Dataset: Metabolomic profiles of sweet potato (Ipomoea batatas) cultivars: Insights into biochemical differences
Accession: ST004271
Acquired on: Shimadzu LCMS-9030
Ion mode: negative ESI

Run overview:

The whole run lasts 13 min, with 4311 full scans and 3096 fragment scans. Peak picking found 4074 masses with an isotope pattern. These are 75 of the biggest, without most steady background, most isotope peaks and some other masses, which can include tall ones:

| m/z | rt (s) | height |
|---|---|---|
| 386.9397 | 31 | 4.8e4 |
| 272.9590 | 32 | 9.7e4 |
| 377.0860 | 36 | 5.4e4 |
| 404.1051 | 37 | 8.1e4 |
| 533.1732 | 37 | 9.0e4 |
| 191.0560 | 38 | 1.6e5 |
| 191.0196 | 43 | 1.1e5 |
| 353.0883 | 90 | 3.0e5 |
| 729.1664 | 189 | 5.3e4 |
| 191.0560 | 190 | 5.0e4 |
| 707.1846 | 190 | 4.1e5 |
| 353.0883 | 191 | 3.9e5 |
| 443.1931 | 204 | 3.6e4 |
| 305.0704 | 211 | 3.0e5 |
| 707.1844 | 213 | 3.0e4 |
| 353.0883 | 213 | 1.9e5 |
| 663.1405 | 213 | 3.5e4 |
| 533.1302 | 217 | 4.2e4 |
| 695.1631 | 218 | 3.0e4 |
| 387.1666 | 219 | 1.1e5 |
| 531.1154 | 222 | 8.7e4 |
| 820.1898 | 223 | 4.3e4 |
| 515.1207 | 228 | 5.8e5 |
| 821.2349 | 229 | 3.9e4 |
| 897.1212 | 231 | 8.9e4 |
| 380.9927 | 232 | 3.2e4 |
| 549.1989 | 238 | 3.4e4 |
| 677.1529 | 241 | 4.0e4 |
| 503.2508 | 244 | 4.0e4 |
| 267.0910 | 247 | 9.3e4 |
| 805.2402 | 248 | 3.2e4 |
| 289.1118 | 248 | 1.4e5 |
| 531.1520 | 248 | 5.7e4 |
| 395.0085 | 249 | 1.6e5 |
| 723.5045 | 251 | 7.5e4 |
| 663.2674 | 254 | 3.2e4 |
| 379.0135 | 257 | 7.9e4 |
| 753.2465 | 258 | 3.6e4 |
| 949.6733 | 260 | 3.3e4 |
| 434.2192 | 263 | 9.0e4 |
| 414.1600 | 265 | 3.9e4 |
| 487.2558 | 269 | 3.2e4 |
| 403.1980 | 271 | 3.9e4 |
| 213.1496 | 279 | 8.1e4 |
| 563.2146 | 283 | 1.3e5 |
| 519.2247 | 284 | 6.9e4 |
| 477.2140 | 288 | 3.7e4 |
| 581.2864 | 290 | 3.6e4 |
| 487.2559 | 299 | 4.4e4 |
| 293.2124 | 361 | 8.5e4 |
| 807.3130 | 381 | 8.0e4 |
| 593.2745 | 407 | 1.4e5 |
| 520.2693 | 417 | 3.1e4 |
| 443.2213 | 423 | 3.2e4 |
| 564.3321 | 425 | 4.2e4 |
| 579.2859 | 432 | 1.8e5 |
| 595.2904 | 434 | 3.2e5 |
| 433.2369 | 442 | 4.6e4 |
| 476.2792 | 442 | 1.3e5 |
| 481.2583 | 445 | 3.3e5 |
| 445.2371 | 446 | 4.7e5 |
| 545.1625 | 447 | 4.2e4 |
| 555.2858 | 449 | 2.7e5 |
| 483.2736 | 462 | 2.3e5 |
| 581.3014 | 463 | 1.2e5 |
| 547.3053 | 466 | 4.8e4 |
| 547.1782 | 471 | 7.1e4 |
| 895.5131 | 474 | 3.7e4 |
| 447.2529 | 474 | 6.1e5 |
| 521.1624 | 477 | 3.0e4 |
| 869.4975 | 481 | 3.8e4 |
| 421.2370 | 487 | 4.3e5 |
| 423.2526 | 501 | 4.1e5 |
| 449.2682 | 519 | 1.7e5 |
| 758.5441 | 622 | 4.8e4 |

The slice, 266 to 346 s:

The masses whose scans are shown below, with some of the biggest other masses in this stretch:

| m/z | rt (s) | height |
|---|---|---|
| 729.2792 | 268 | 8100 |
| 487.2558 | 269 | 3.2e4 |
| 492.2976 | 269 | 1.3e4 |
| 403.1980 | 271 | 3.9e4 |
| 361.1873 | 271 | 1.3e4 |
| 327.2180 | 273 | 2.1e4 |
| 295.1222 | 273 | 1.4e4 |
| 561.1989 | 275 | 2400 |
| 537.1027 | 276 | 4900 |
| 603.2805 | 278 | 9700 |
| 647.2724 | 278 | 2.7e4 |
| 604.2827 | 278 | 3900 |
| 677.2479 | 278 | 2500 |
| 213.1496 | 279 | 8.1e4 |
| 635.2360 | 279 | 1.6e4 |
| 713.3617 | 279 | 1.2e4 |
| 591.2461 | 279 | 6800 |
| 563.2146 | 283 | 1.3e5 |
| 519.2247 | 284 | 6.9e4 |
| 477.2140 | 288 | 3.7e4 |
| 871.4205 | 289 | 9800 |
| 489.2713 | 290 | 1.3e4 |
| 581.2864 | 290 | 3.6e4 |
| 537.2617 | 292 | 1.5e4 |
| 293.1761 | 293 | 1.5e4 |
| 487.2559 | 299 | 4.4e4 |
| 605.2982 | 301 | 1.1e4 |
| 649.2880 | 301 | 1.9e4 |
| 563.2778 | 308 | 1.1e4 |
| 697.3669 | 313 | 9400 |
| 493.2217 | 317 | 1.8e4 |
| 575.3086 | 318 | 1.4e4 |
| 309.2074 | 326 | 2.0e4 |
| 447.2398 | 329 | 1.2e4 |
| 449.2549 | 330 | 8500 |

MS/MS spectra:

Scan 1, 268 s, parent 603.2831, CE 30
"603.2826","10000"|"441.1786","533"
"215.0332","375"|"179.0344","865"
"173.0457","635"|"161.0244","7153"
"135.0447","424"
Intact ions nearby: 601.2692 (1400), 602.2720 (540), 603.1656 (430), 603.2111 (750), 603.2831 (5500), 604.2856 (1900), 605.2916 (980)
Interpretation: Tentative composition C32H43O11-.

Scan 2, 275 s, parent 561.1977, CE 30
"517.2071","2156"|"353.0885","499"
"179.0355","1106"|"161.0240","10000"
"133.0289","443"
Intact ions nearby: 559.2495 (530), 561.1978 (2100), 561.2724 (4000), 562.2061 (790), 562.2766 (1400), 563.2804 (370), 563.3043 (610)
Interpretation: Tentative composition C28H33O12-. The spectrum may be mixed.

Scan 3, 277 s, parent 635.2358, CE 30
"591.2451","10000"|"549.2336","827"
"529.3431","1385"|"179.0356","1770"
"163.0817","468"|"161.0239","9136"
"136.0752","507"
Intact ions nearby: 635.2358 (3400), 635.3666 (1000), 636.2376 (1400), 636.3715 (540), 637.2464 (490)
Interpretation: C31H39O14-; most likely C31H40O14 as [M-H]-. No structure assigned.

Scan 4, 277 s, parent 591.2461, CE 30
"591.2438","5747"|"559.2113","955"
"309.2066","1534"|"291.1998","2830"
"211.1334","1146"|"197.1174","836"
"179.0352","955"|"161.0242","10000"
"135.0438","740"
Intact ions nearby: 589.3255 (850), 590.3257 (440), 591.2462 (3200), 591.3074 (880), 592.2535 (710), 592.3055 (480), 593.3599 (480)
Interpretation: Appears at about the same time as scan 3, which has this ion among its fragments, so it may be a piece formed before the scan. From this scan alone: C30H39O12-; most likely C30H40O12 as [M-H]-. No structure assigned.

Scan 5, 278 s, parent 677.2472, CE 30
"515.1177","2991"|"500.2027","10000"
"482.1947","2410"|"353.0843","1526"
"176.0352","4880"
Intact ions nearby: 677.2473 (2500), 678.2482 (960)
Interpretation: Formula candidates: C34H37N4O11- 0.13.

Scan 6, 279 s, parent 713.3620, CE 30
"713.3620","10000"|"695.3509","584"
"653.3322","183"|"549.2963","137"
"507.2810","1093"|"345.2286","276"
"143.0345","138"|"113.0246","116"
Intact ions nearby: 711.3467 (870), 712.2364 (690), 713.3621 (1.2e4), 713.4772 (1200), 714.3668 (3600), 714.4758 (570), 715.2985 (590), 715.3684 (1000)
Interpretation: Neutral losses: H2O to 695.3509. C32H57O17-; most likely C32H58O17 as [M-H]-. No structure assigned. This scan alone may not settle the call.
Possible structures for C32H58O17 [M-H]- (probability): CCCC(CCCCCCCCCC(=O)O)OC1OC(CO)C(O)C(O)C1OC1OC(CO)C(O)C(O)C1OC1OC(C)C(O)C(O)C1O 0.39; CCCC(CCCCCCCC(O)CC(=O)O)OC1OC(C)C(O)C(O)C1OC1OC(CO)C(O)C(O)C1OC1OC(C)C(O)C(O)C1O 0.14; not listed 0.47

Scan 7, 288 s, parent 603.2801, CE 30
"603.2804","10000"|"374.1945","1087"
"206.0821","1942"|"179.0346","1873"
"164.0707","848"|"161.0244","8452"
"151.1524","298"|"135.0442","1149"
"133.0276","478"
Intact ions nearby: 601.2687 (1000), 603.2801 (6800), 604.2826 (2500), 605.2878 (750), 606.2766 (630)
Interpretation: Unassigned.

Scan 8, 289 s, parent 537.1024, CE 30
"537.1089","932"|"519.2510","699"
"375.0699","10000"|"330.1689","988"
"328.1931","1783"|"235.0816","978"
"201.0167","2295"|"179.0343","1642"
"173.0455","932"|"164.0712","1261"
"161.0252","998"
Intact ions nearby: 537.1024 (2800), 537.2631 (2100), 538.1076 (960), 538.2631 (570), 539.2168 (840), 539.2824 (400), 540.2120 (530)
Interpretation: [M+Na-2H]- of C25H24O12, probably 3,4-di-O-caffeoylquinic acid, O=C(C=Cc1ccc(O)c(O)c1)OC1CC(O)(C(=O)O)CC(O)C1OC(=O)C=Cc1ccc(O)c(O)c1. Another ion of the same compound would help confirm this.

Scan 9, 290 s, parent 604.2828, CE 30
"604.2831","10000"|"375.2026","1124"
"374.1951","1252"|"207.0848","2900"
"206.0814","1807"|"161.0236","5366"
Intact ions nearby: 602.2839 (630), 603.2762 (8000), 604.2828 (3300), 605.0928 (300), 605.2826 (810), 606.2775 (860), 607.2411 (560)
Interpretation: Formula candidates: C28H46NO11S- 0.13.

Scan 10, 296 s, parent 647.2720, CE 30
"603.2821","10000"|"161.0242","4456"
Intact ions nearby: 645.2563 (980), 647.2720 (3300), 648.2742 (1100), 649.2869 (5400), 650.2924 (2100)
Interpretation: Neutral losses: CO2 to 603.2821. Ion formula C33H43O13-; adduct and structure open.

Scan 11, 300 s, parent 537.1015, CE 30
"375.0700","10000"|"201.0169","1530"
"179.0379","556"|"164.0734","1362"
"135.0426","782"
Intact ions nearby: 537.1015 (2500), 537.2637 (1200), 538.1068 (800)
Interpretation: [M+Na-2H]- of C25H24O12, probably 3,4-di-O-caffeoylquinic acid, O=C(C=Cc1ccc(O)c(O)c1)OC1CC(O)(C(=O)O)CC(O)C1OC(=O)C=Cc1ccc(O)c(O)c1. Another ion of the same compound would help confirm this.

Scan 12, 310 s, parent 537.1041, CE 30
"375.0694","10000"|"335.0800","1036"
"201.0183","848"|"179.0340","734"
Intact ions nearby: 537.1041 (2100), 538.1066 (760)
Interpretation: [M+Na-2H]- of C25H24O12; best candidate, uncertain: 3,4-di-O-caffeoylquinic acid, O=C(C=Cc1ccc(O)c(O)c1)OC1CC(O)(C(=O)O)CC(O)C1OC(=O)C=Cc1ccc(O)c(O)c1. Another ion of the same compound would help confirm this.

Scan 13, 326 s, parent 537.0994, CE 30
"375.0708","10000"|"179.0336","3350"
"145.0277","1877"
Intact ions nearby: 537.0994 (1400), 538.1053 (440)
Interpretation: [M+Na-2H]- of C25H24O12; best candidate, uncertain: 3,4-di-O-caffeoylquinic acid, O=C(C=Cc1ccc(O)c(O)c1)OC1CC(O)(C(=O)O)CC(O)C1OC(=O)C=Cc1ccc(O)c(O)c1. Another ion of the same compound would help confirm this.

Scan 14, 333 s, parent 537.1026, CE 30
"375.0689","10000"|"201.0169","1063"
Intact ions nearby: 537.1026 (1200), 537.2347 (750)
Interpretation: [M+Na-2H]- of C25H24O12, probably 3,4-di-O-caffeoylquinic acid, O=C(C=Cc1ccc(O)c(O)c1)OC1CC(O)(C(=O)O)CC(O)C1OC(=O)C=Cc1ccc(O)c(O)c1. Another ion of the same compound would help confirm this.

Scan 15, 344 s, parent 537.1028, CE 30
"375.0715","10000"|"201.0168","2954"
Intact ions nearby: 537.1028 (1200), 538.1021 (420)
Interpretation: [M+Na-2H]- of C25H24O12, probably 3,4-di-O-caffeoylquinic acid, O=C(C=Cc1ccc(O)c(O)c1)OC1CC(O)(C(=O)O)CC(O)C1OC(=O)C=Cc1ccc(O)c(O)c1. Class: Organooxygen compounds. Another ion of the same compound would help confirm this.

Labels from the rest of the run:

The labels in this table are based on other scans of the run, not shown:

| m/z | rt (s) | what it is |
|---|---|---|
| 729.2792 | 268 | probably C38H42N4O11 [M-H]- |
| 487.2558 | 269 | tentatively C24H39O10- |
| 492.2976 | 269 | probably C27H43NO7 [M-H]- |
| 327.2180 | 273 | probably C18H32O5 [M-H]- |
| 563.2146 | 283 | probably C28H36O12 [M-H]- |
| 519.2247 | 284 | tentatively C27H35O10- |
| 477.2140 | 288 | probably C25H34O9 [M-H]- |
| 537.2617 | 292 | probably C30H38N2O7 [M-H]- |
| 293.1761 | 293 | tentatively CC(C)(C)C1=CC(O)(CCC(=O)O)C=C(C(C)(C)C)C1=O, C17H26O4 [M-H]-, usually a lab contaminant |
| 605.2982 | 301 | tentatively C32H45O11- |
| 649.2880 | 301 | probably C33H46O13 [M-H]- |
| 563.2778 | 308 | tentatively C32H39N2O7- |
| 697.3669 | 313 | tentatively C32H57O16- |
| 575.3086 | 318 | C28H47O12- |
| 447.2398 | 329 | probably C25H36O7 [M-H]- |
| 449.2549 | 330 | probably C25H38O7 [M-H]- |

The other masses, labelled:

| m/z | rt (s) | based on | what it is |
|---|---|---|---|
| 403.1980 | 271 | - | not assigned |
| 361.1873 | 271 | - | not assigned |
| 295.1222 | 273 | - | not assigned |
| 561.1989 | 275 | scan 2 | tentatively C28H33O12- (the spectrum may be mixed) |
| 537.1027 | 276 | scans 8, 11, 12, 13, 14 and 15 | likely 3,4-di-O-caffeoylquinic acid, C25H24O12 [M+Na-2H]- |
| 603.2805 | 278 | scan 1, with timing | C32H43O11-, probably an in-source fragment of the molecule that gives 647.2724 (C33H43O13-) |
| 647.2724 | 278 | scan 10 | C33H43O13- |
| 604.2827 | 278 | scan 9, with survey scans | probably an isotope peak of 603.2805 |
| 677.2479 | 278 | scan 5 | not assigned |
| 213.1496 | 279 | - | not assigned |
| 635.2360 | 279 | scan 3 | probably C31H40O14 [M-H]- |
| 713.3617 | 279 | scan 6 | probably C32H58O17 [M-H]- |
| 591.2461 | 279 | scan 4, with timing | C30H39O12-, probably an in-source fragment of the molecule that gives 635.2360 (C31H40O14) |
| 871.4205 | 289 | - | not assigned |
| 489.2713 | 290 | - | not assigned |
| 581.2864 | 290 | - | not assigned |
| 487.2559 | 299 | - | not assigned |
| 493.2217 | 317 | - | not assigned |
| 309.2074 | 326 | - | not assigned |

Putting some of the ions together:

- At 279 s, 2 masses probably come from one molecule, C31H40O14: 635.2360 [M-H]- and 591.2461 fragment.